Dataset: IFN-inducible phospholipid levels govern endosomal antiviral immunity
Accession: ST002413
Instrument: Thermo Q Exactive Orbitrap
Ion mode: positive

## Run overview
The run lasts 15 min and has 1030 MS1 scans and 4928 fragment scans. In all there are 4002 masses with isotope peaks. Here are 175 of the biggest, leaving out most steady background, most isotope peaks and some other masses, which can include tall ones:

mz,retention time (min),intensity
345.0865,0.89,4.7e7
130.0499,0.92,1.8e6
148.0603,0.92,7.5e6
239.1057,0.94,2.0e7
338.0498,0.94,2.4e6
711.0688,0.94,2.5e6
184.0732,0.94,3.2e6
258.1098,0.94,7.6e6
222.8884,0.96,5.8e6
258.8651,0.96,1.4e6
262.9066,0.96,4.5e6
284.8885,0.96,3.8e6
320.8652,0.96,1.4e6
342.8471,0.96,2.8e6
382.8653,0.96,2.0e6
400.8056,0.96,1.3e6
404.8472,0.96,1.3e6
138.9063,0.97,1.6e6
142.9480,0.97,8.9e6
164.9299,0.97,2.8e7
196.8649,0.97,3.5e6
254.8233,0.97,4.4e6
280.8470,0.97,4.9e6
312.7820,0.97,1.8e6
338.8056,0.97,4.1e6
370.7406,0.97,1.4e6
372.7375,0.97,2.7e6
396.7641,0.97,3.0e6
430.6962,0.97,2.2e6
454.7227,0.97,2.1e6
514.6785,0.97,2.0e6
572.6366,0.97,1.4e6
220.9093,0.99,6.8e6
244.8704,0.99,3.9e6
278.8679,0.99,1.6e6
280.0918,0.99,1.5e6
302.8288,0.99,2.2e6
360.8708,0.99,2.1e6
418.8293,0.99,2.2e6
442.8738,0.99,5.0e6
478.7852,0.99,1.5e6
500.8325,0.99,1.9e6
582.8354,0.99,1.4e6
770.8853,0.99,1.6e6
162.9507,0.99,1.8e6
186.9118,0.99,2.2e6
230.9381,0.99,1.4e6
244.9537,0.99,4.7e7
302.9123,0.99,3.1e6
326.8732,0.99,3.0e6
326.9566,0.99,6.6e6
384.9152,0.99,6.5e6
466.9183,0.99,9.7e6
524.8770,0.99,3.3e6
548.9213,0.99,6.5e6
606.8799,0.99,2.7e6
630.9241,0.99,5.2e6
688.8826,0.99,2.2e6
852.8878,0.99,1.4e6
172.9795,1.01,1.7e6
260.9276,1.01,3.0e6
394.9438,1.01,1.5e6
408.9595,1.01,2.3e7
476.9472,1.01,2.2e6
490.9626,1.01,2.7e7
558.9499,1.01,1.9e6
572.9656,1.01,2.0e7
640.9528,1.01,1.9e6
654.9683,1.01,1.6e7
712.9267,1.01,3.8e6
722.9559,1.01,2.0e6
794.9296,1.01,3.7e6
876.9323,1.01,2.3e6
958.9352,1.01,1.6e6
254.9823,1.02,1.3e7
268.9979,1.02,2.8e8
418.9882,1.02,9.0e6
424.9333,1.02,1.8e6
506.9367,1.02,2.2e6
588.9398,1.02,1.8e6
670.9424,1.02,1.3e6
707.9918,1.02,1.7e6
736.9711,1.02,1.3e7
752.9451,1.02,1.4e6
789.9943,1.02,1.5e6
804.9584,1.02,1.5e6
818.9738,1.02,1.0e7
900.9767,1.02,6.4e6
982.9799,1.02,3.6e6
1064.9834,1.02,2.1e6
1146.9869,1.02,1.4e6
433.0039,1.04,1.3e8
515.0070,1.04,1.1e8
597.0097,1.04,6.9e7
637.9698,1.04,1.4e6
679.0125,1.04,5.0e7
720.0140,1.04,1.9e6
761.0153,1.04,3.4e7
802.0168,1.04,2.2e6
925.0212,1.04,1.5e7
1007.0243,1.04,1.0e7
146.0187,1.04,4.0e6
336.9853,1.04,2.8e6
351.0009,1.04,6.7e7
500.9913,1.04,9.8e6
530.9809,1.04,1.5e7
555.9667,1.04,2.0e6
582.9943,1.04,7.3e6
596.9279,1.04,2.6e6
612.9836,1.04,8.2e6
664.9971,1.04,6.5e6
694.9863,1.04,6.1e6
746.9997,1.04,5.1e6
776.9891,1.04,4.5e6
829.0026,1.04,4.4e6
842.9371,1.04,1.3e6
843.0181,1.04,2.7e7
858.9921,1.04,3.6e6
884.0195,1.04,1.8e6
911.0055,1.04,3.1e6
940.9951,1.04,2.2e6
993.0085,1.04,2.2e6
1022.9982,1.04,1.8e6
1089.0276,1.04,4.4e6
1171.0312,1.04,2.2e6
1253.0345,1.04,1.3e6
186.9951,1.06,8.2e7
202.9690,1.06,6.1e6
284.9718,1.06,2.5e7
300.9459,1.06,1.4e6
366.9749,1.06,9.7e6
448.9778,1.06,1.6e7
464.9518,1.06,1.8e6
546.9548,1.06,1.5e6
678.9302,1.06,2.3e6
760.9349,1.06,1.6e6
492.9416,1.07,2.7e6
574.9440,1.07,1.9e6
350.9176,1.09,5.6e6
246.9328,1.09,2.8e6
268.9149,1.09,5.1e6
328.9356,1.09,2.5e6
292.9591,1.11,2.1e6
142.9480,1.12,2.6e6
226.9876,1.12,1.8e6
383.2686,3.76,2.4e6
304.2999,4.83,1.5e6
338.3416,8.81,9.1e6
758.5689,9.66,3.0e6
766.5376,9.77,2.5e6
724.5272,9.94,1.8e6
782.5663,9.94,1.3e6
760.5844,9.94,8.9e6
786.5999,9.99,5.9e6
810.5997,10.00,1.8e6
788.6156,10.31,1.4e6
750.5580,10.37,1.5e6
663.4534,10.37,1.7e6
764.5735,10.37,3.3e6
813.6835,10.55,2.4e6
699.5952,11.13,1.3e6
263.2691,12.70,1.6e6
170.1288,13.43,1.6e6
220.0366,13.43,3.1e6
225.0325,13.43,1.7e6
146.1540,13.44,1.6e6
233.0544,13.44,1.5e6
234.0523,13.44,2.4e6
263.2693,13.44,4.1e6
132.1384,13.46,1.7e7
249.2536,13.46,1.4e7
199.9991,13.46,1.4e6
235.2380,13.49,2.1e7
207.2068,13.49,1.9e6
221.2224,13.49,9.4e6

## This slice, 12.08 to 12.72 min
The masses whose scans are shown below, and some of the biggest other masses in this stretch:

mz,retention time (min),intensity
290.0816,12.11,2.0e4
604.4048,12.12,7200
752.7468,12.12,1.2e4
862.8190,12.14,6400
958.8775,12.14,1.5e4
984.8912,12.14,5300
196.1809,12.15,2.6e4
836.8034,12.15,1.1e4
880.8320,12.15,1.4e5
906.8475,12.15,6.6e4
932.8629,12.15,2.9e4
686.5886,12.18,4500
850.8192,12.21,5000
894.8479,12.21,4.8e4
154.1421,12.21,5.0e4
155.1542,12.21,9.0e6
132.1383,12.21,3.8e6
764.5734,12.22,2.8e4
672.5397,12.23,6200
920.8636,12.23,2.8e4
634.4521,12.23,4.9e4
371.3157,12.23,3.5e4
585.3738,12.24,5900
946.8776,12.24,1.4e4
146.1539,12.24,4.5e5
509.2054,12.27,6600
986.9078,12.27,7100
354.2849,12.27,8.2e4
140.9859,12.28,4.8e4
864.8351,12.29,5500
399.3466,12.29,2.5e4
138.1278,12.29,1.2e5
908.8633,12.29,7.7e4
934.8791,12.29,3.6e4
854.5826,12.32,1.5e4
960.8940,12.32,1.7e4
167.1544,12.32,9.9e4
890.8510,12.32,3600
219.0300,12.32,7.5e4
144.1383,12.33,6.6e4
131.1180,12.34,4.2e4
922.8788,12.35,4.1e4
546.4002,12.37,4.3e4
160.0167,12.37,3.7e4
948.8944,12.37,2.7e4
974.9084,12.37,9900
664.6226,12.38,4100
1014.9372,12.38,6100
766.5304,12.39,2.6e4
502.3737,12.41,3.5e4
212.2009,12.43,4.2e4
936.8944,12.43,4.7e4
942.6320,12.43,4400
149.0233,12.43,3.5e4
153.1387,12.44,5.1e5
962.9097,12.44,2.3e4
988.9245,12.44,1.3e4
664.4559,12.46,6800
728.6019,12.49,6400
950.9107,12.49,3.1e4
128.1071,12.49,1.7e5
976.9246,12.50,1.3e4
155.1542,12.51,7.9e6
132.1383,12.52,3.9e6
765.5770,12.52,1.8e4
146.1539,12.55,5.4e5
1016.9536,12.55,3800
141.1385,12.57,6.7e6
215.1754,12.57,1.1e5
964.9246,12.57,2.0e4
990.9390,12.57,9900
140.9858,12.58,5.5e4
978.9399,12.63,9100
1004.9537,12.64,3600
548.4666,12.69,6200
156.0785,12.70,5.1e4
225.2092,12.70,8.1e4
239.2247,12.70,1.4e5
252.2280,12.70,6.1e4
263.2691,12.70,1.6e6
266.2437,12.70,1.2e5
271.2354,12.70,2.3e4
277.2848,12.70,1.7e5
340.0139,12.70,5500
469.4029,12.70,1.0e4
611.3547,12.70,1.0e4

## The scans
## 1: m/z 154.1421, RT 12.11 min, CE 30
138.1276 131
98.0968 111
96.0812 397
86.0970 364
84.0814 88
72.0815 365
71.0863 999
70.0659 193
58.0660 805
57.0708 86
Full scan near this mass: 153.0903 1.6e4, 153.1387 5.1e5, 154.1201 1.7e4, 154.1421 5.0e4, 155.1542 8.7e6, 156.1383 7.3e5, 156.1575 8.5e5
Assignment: The ion is C9H17N2+. The selected precursor is its M+1 isotope peak. Estimated probability 0.97.

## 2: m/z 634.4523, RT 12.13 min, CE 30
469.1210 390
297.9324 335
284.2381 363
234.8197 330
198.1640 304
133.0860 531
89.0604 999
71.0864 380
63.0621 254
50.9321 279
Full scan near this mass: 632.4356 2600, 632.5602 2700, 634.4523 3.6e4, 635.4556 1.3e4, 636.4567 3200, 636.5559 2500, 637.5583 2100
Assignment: The ion is C33H64NO10+. Estimated probability 0.93.
Assigned peaks:
  m/z 284.2381 C20H30N+
  m/z 133.0860 C6H13O3+
  m/z 89.0604 C4H9O2+
  m/z 71.0864 C5H11+

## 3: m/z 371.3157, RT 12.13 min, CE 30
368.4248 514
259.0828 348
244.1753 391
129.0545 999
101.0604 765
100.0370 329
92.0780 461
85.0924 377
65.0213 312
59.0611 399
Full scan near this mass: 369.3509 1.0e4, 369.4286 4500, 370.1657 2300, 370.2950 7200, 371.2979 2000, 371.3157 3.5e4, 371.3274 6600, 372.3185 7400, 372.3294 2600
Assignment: Best ion formula, uncertain: C22H43O4+. Some main peaks are unassigned, so the spectrum may be mixed.

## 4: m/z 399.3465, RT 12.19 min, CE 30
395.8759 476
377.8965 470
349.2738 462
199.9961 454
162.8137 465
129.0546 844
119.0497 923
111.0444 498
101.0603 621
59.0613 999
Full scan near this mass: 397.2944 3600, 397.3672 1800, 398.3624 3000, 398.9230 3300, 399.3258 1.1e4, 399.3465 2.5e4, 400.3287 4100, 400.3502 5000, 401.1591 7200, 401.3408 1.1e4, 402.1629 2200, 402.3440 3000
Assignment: Best ion formula, uncertain: C24H47O4+. Some main peaks are unassigned, so the spectrum may be mixed.

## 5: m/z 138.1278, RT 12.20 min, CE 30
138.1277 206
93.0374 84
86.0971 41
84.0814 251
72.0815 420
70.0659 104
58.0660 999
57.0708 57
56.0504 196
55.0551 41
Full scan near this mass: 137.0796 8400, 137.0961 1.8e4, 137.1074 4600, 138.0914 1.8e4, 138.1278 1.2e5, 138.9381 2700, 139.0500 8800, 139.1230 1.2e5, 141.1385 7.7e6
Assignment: The ion is C9H16N+. Estimated probability 0.99.
Assigned peaks:
  m/z 138.1277 C9H16N+ precursor
  m/z 86.0971 C5H12N+ (C4H4 lost)
  m/z 84.0814 C5H10N+ (C4H6 lost)
  m/z 72.0815 C4H10N+ (C5H6 lost)
  m/z 70.0659 C4H8N+ (C5H8 lost)
  m/z 58.0660 C3H8N+ (C6H8 lost)
  m/z 57.0708 C4H9+ (C5H7N lost)
  m/z 56.0504 C3H6N+ (C6H10 lost)
  m/z 55.0551 C4H7+ (C5H9N lost)

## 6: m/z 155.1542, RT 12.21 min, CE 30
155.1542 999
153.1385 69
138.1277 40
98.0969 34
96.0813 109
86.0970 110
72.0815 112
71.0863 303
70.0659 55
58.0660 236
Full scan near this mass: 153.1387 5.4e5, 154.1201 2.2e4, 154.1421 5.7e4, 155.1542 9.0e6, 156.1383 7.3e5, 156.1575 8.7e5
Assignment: The ion is C9H19N2+. Estimated probability 0.98.
Assigned peaks:
  m/z 155.1542 C9H19N2+ precursor
  m/z 138.1277 C9H16N+ (NH3 lost)
  m/z 98.0969 C6H12N+ (C3H7N lost)
  m/z 96.0813 C6H10N+ (C3H9N lost)
  m/z 86.0970 C5H12N+ (C4H7N lost)
  m/z 72.0815 C4H10N+ (C5H9N lost)
  m/z 71.0863 C5H11+ (C4H8N2 lost)
  m/z 70.0659 C4H8N+ (C5H11N lost)
  m/z 58.0660 C3H8N+ (C6H11N lost)

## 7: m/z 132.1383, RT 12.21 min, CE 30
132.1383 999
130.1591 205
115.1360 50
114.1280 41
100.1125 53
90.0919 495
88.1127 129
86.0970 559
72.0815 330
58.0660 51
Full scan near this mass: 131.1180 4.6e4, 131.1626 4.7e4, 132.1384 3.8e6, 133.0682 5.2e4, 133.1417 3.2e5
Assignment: The ion is C7H18NO+. Estimated probability 1.00.
Assigned peaks:
  m/z 132.1383 C7H18NO+ precursor
  m/z 114.1280 C7H16N+ (H2O lost)
  m/z 100.1125 C6H14N+ (CH4O lost)
  m/z 90.0919 C4H12NO+ (C3H6 lost)
  m/z 88.1127 C5H14N+ (C2H4O lost)
  m/z 86.0970 C5H12N+ (C2H6O lost)
  m/z 72.0815 C4H10N+ (C3H8O lost)
  m/z 58.0660 C3H8N+ (C4H10O lost)

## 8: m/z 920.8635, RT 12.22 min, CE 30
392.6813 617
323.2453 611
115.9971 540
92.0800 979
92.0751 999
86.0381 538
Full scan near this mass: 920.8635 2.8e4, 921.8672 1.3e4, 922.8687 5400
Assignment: Best ion formula, uncertain: C58H114NO6+. Some main peaks are unassigned, so the spectrum may be mixed.

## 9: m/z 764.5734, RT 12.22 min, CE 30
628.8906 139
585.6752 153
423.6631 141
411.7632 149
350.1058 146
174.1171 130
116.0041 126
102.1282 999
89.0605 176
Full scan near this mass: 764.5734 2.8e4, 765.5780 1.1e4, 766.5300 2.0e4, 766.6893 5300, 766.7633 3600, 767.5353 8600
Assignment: Small ions: 102.1282 C6H16N+, 89.0605 C4H9O2+. Often a marker: 89.0605 (polyethylene glycol unit); isomers are possible. No formula scored well. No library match.

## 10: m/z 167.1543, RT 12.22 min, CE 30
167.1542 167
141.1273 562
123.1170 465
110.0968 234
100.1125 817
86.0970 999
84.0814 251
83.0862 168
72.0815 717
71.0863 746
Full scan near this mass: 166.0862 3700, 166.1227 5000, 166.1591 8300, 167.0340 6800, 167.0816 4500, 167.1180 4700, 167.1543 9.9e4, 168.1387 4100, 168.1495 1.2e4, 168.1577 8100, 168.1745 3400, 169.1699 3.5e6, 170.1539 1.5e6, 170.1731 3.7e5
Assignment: The ion is C10H19N2+. Estimated probability 0.93.
Assigned peaks:
  m/z 167.1542 C10H19N2+ precursor
  m/z 123.1170 C9H15+ (CH4N2 lost)
  m/z 110.0968 C7H12N+ (C3H7N lost)
  m/z 100.1125 C6H14N+ (C4H5N lost)
  m/z 86.0970 C5H12N+ (C5H7N lost)
  m/z 84.0814 C5H10N+ (C5H9N lost)
  m/z 83.0862 C6H11+ (C4H8N2 lost)
  m/z 72.0815 C4H10N+ (C6H9N lost)
  m/z 71.0863 C5H11+ (C5H8N2 lost)

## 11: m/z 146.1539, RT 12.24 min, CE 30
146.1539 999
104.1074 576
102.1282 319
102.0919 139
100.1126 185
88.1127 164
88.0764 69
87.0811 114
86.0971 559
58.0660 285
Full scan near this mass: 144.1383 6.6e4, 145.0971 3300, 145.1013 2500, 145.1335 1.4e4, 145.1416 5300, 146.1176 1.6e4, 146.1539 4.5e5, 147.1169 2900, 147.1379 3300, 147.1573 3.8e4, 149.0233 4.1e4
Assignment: The ion is C8H20NO+. Estimated probability 0.93. Class: Organonitrogen compounds.
Assigned peaks:
  m/z 146.1539 C8H20NO+ precursor
  m/z 104.1074 C5H14NO+ (C3H6 lost)
  m/z 102.1282 C6H16N+ (C2H4O lost)
  m/z 102.0919 C5H12NO+ (C3H8 lost)
  m/z 100.1126 C6H14N+ (C2H6O lost)
  m/z 88.1127 C5H14N+ (C3H6O lost)
  m/z 88.0764 C4H10NO+ (C4H10 lost)
  m/z 87.0811 C5H11O+ (C3H9N lost)
  m/z 86.0971 C5H12N+ (C3H8O lost)
  m/z 58.0660 C3H8N+ (C5H12O lost)

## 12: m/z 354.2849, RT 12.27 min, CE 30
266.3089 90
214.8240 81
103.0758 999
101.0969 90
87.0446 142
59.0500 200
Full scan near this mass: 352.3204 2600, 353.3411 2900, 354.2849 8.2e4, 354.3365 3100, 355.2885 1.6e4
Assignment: Likely formula C17H36O6 ([M+NH4]+, ion C17H40NO6+). Estimated probability 0.92.
Candidates for C17H36O6 [M+NH4]+, with the chance of each:
  CCCCOCCOCCOCOCCOCCOCCCC (40%)
  not listed (60%)
Assigned peaks:
  m/z 103.0758 C5H11O2+
  m/z 101.0969 C6H13O+
  m/z 87.0446 C4H7O2+
  m/z 59.0500 C3H7O+

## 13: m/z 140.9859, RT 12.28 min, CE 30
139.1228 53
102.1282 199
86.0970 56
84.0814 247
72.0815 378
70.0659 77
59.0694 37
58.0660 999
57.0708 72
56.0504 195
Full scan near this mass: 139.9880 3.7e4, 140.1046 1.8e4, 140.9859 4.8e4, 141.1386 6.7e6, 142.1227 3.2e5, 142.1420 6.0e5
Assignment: No formula scored well. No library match. The spectrum may be mixed.

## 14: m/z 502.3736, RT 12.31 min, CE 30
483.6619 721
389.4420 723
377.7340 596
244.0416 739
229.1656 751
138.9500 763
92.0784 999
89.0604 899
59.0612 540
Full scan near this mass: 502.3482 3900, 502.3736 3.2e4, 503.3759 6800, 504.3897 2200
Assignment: Best ion formula, uncertain: C27H52NO7+. A better scan would help confirm this. Some main peaks are unassigned, so the spectrum may be mixed.

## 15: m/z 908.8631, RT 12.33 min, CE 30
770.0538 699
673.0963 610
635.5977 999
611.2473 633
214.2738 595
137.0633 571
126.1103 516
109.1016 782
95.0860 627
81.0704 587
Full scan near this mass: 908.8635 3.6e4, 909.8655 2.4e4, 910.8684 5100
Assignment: Best ion formula, uncertain: C57H114NO6+.

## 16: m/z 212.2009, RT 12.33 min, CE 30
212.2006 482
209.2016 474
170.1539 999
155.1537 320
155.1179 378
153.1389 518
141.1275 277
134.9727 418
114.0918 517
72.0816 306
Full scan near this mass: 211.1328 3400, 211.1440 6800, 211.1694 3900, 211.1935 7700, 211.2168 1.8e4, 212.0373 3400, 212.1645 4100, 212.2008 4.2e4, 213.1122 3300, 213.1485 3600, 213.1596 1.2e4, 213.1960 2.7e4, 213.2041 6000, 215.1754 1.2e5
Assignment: Likely formula C13H25NO ([M+H]+, ion C13H26NO+).

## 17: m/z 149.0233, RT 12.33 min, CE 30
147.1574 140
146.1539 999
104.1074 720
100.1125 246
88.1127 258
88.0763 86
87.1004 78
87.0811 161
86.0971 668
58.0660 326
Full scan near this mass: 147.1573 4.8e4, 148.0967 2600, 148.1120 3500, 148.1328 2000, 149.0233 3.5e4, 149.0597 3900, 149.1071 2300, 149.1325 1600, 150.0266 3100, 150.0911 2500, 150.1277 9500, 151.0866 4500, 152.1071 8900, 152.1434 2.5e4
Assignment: No formula scored well. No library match.

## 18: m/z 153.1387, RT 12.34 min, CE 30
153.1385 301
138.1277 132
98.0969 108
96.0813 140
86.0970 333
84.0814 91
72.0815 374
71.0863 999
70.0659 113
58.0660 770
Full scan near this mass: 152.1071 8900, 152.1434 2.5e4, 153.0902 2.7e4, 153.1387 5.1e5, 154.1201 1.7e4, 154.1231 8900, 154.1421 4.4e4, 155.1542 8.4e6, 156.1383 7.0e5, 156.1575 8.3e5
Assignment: The ion is C9H17N2+. Estimated probability 0.99.
Assigned peaks:
  m/z 153.1385 C9H17N2+ precursor
  m/z 98.0969 C6H12N+ (C3H5N lost)
  m/z 96.0813 C6H10N+ (C3H7N lost)
  m/z 86.0970 C5H12N+ (C4H5N lost)
  m/z 84.0814 C5H10N+ (C4H7N lost)
  m/z 72.0815 C4H10N+ (C5H7N lost)
  m/z 71.0863 C5H11+ (C4H6N2 lost)
  m/z 70.0659 C4H8N+ (C5H9N lost)
  m/z 58.0660 C3H8N+ (C6H9N lost)

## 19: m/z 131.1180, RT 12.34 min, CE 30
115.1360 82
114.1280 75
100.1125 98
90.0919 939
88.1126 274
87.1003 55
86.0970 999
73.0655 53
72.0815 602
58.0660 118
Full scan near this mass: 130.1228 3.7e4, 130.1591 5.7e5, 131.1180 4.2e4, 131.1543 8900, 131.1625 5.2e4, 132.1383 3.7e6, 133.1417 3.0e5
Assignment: The ion is C6H15N2O+. Estimated probability 1.00.
Assigned peaks:
  m/z 90.0919 C4H12NO+ (C2H3N lost)
  m/z 88.1126 C5H14N+ (HNCO lost)
  m/z 86.0970 C5H12N+ (CH3NO lost)
  m/z 73.0655 C4H9O+ (C2H6N2 lost)
  m/z 72.0815 C4H10N+ (C2H5NO lost)
  m/z 58.0660 C3H8N+ (C3H7NO lost)

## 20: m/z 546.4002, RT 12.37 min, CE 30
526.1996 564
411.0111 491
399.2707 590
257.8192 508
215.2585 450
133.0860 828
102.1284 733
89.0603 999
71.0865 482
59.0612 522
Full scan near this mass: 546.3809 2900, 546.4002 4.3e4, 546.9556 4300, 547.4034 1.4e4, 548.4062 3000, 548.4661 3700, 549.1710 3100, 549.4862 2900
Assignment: Best ion formula, uncertain: C29H56NO8+.

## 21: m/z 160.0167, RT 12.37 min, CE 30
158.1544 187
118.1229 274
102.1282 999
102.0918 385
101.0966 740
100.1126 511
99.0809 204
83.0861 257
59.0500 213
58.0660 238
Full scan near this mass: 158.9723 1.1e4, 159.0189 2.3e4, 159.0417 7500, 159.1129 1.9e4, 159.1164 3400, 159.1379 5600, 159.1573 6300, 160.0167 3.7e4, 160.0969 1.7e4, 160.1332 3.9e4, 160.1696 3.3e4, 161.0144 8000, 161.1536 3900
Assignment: Small ions: 59.0500 C3H7O+. No formula scored well. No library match. The spectrum may be mixed.

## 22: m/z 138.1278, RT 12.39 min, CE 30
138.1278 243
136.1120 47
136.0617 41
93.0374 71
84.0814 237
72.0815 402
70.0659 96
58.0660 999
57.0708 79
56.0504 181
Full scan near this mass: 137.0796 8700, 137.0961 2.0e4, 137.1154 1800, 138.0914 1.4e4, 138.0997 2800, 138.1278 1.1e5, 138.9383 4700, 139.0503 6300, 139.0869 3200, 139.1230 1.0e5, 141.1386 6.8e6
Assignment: The ion is C9H16N+. Estimated probability 0.99.
Assigned peaks:
  m/z 138.1278 C9H16N+ precursor
  m/z 84.0814 C5H10N+ (C4H6 lost)
  m/z 72.0815 C4H10N+ (C5H6 lost)
  m/z 70.0659 C4H8N+ (C5H8 lost)
  m/z 58.0660 C3H8N+ (C6H8 lost)
  m/z 57.0708 C4H9+ (C5H7N lost)
  m/z 56.0504 C3H6N+ (C6H10 lost)

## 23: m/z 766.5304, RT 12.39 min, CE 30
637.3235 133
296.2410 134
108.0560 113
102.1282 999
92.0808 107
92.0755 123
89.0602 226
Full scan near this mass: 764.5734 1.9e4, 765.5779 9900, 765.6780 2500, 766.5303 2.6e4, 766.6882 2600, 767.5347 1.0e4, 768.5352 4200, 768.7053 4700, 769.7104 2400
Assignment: Small ions: 108.0560 C5H6N3+, 102.1282 C6H16N+, 89.0602 C4H9O2+. Often a marker: 89.0602 (polyethylene glycol unit); isomers are possible. No formula scored well. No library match.

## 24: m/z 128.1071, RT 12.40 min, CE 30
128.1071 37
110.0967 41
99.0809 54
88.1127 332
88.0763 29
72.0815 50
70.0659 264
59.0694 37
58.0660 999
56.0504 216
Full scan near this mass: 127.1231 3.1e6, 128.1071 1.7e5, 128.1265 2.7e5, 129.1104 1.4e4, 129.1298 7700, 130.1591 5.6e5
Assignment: Likely formula C7H13NO ([M+H]+, ion C7H14NO+). Estimated probability 0.86. The spectrum may be mixed.
Assigned peaks:
  m/z 128.1071 C7H14NO+ precursor
  m/z 110.0967 C7H12N+ (H2O lost)
  m/z 99.0809 C6H11O+ (CH3N lost)
  m/z 72.0815 C4H10N+ (C3H4O lost)
  m/z 70.0659 C4H8N+ (C3H6O lost)
  m/z 58.0660 C3H8N+ (C4H6O lost)
  m/z 56.0504 C3H6N+ (C4H8O lost)

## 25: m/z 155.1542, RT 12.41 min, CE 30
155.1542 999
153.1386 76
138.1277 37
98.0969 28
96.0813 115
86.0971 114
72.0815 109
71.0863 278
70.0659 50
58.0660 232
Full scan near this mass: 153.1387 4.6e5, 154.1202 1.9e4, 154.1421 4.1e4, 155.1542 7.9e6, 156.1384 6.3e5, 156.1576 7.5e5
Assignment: The ion is C9H19N2+. Estimated probability 0.98.
Assigned peaks:
  m/z 155.1542 C9H19N2+ precursor
  m/z 138.1277 C9H16N+ (NH3 lost)
  m/z 98.0969 C6H12N+ (C3H7N lost)
  m/z 96.0813 C6H10N+ (C3H9N lost)
  m/z 86.0971 C5H12N+ (C4H7N lost)
  m/z 72.0815 C4H10N+ (C5H9N lost)
  m/z 71.0863 C5H11+ (C4H8N2 lost)
  m/z 70.0659 C4H8N+ (C5H11N lost)
  m/z 58.0660 C3H8N+ (C6H11N lost)

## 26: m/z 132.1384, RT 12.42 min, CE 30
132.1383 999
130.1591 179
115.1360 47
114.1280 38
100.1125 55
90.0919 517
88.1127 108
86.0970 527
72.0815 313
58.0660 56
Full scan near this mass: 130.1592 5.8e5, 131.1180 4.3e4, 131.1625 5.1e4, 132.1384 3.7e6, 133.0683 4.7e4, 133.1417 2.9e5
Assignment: The ion is C7H18NO+. Estimated probability 1.00.
Assigned peaks:
  m/z 132.1383 C7H18NO+ precursor
  m/z 114.1280 C7H16N+ (H2O lost)
  m/z 100.1125 C6H14N+ (CH4O lost)
  m/z 90.0919 C4H12NO+ (C3H6 lost)
  m/z 88.1127 C5H14N+ (C2H4O lost)
  m/z 86.0970 C5H12N+ (C2H6O lost)
  m/z 72.0815 C4H10N+ (C3H8O lost)
  m/z 58.0660 C3H8N+ (C4H10O lost)

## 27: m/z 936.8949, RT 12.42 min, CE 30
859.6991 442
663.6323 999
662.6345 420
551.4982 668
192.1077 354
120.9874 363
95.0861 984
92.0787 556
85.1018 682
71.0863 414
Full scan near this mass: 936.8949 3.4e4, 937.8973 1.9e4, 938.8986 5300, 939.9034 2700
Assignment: Likely formula C59H114O6 ([M+NH4]+, ion C59H118NO6+).

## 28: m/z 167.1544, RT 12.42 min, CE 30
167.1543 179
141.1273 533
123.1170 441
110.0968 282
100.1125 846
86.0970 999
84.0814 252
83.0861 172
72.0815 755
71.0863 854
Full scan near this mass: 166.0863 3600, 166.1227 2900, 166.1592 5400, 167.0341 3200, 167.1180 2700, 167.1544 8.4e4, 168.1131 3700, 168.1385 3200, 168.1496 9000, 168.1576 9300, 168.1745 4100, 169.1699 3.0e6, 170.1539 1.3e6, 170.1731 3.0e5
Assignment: The ion is C10H19N2+. Estimated probability 0.93.
Assigned peaks:
  m/z 167.1543 C10H19N2+ precursor
  m/z 123.1170 C9H15+ (CH4N2 lost)
  m/z 110.0968 C7H12N+ (C3H7N lost)
  m/z 100.1125 C6H14N+ (C4H5N lost)
  m/z 86.0970 C5H12N+ (C5H7N lost)
  m/z 84.0814 C5H10N+ (C5H9N lost)
  m/z 83.0861 C6H11+ (C4H8N2 lost)
  m/z 72.0815 C4H10N+ (C6H9N lost)
  m/z 71.0863 C5H11+ (C5H8N2 lost)

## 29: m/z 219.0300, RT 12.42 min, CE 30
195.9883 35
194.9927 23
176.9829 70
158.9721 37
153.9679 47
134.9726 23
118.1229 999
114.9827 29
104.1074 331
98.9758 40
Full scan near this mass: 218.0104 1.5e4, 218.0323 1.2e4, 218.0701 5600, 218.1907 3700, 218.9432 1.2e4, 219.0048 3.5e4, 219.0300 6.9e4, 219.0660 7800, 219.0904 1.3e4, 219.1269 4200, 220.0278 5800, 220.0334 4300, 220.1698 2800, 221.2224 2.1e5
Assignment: No formula scored well. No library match. The spectrum may be mixed.

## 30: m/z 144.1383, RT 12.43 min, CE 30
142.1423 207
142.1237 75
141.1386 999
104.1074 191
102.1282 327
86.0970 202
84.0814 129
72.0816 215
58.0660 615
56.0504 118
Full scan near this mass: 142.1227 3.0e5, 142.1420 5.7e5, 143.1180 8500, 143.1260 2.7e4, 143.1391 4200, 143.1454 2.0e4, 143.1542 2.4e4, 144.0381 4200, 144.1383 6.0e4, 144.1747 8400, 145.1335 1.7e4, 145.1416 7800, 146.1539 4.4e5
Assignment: Likely formula C8H17NO ([M+H]+, ion C8H18NO+). Estimated probability 0.83.
Assigned peaks:
  m/z 104.1074 C5H14NO+ (C3H4 lost)
  m/z 102.1282 C6H16N+ (C2H2O lost)
  m/z 86.0970 C5H12N+ (C3H6O lost)
  m/z 84.0814 C5H10N+ (C3H8O lost)
  m/z 72.0816 C4H10N+ (C4H8O lost)
  m/z 58.0660 C3H8N+ (C5H10O lost)
  m/z 56.0504 C3H6N+ (C5H12O lost)

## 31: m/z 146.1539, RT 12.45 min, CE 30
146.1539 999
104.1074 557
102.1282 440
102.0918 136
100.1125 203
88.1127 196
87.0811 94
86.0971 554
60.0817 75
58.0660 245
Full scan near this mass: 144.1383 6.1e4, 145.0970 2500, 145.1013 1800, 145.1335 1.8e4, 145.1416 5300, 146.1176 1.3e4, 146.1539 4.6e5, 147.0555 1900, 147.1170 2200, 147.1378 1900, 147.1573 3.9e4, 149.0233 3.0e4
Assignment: The ion is C8H20NO+. Estimated probability 0.93. Class: Organonitrogen compounds.
Assigned peaks:
  m/z 146.1539 C8H20NO+ precursor
  m/z 104.1074 C5H14NO+ (C3H6 lost)
  m/z 102.1282 C6H16N+ (C2H4O lost)
  m/z 102.0918 C5H12NO+ (C3H8 lost)
  m/z 100.1125 C6H14N+ (C2H6O lost)
  m/z 88.1127 C5H14N+ (C3H6O lost)
  m/z 87.0811 C5H11O+ (C3H9N lost)
  m/z 86.0971 C5H12N+ (C3H8O lost)
  m/z 60.0817 C3H10N+ (C5H10O lost)
  m/z 58.0660 C3H8N+ (C5H12O lost)

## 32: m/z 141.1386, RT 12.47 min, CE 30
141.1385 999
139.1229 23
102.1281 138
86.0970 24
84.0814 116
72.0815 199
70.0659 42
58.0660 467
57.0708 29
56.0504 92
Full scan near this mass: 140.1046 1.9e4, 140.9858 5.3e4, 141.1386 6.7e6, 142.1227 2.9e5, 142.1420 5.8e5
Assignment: Likely formula C8H16N2 ([M+H]+, ion C8H17N2+). Estimated probability 0.72.
Assigned peaks:
  m/z 141.1385 C8H17N2+ precursor
  m/z 102.1281 C6H16N+ (C2HN lost)
  m/z 86.0970 C5H12N+ (C3H5N lost)
  m/z 84.0814 C5H10N+ (C3H7N lost)
  m/z 72.0815 C4H10N+ (C4H7N lost)
  m/z 70.0659 C4H8N+ (C4H9N lost)
  m/z 58.0660 C3H8N+ (C5H9N lost)
  m/z 57.0708 C4H9+ (C4H8N2 lost)
  m/z 56.0504 C3H6N+ (C5H11N lost)

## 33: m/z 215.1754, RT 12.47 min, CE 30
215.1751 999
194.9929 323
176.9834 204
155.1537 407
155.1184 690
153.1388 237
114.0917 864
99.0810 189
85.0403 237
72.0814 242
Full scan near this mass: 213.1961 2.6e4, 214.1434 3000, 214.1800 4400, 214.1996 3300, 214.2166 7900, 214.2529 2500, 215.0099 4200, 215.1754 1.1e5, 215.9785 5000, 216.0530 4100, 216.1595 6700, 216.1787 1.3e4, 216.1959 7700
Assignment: Likely formula C11H22N2O2 ([M+H]+, ion C11H23N2O2+). Estimated probability 0.95.
Candidates for C11H22N2O2 [M+H]+, with the chance of each:
  CC(=O)CC(C)NCCCCNC(C)=O (11%)
  N-(4-acetamidobutyl)pentanamide, CCCCC(=O)NCCCCNC(C)=O (in silico) (6%)
  not listed (83%)
Assigned peaks:
  m/z 215.1751 C11H23N2O2+ precursor
  m/z 155.1184 C8H15N2O+ (C3H8O lost)
  m/z 153.1388 C9H17N2+ (C2H6O2 lost)
  m/z 114.0917 C6H12NO+
  m/z 99.0810 C6H11O+
  m/z 85.0403 C3H5N2O+
  m/z 72.0814 C4H10N+

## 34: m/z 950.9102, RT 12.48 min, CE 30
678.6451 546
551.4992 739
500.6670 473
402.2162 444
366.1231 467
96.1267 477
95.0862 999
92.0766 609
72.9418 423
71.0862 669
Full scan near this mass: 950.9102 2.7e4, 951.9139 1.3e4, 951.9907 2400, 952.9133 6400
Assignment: Likely formula C60H116O6 ([M+NH4]+, ion C60H120NO6+).

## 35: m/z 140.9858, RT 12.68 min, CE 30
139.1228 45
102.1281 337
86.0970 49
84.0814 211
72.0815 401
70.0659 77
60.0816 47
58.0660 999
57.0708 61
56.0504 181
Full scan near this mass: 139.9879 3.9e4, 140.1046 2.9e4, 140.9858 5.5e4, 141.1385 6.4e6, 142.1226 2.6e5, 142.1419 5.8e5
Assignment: No formula scored well. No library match. The spectrum may be mixed.

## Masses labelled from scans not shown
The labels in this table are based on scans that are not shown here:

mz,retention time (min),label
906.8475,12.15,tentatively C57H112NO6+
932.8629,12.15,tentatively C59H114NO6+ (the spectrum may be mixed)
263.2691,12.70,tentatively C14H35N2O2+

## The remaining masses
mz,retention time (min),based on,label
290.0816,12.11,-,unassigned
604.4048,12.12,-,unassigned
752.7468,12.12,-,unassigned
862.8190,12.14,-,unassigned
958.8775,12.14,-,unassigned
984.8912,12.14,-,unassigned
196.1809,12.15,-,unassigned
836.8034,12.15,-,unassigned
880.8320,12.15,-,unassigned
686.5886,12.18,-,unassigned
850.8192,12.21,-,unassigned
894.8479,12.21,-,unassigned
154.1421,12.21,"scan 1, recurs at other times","perhaps an isotope peak of C9H17N2+ (perhaps background, or a peak's tail)"
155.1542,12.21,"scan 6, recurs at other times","C9H19N2+ (perhaps background, or a peak's tail)"
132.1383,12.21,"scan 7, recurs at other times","C7H18NO+ (perhaps background, or a peak's tail)"
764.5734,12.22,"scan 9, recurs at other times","unassigned (perhaps background, or a peak's tail)"
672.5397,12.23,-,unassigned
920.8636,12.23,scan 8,tentatively C58H114NO6+ (the spectrum may be mixed)
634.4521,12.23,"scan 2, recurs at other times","C33H64NO10+ (perhaps background, or a peak's tail)"
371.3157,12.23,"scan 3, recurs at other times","tentatively C22H43O4+ (the spectrum may be mixed) (perhaps background, or a peak's tail)"
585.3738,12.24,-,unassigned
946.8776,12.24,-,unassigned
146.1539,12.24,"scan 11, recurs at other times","C8H20NO+ (perhaps background, or a peak's tail)"
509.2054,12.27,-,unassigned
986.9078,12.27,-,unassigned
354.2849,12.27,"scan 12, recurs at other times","probably C17H36O6 [M+NH4]+ (perhaps background, or a peak's tail)"
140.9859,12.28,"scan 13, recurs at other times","unassigned (perhaps background, or a peak's tail)"
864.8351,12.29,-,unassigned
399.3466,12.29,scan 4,tentatively C24H47O4+ (the spectrum may be mixed)
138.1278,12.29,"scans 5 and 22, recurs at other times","C9H16N+ (perhaps background, or a peak's tail)"
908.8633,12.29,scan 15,tentatively C57H114NO6+
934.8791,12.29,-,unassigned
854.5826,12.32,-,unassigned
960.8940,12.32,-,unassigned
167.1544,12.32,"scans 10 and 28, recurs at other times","C10H19N2+ (perhaps background, or a peak's tail)"
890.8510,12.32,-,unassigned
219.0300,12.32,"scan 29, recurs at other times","unassigned (perhaps background, or a peak's tail)"
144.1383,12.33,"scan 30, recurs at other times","probably C8H17NO [M+H]+ (perhaps background, or a peak's tail)"
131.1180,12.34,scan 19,C6H15N2O+
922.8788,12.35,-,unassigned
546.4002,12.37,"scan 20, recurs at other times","tentatively C29H56NO8+ (perhaps background, or a peak's tail)"
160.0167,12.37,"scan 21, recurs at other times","unassigned (perhaps background, or a peak's tail)"
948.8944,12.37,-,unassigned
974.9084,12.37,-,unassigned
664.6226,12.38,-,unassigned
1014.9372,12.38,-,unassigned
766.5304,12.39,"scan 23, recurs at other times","unassigned (perhaps background, or a peak's tail)"
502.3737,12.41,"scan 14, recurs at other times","tentatively C27H52NO7+ (the spectrum may be mixed) (perhaps background, or a peak's tail)"
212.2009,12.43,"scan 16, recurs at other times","probably C13H25NO [M+H]+ (perhaps background, or a peak's tail)"
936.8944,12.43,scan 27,probably C59H114O6 [M+NH4]+
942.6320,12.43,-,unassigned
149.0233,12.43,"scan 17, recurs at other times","unassigned (perhaps background, or a peak's tail)"
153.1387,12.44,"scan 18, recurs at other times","C9H17N2+ (perhaps background, or a peak's tail)"
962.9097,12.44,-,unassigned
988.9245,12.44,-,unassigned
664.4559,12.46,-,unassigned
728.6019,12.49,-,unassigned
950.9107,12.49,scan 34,probably C60H116O6 [M+NH4]+
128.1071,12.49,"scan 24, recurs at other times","probably C7H13NO [M+H]+ (the spectrum may be mixed) (perhaps background, or a peak's tail)"
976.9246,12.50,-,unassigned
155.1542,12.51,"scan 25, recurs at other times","C9H19N2+ (perhaps background, or a peak's tail)"
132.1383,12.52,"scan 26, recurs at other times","C7H18NO+ (perhaps background, or a peak's tail)"
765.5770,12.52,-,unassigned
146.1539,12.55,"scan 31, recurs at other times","C8H20NO+ (perhaps background, or a peak's tail)"
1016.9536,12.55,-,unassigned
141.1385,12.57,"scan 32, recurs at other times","probably C8H16N2 [M+H]+ (perhaps background, or a peak's tail)"
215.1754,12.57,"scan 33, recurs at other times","probably C11H22N2O2 [M+H]+ (perhaps background, or a peak's tail)"
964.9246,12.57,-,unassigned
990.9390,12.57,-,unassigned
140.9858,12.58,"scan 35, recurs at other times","unassigned (perhaps background, or a peak's tail)"
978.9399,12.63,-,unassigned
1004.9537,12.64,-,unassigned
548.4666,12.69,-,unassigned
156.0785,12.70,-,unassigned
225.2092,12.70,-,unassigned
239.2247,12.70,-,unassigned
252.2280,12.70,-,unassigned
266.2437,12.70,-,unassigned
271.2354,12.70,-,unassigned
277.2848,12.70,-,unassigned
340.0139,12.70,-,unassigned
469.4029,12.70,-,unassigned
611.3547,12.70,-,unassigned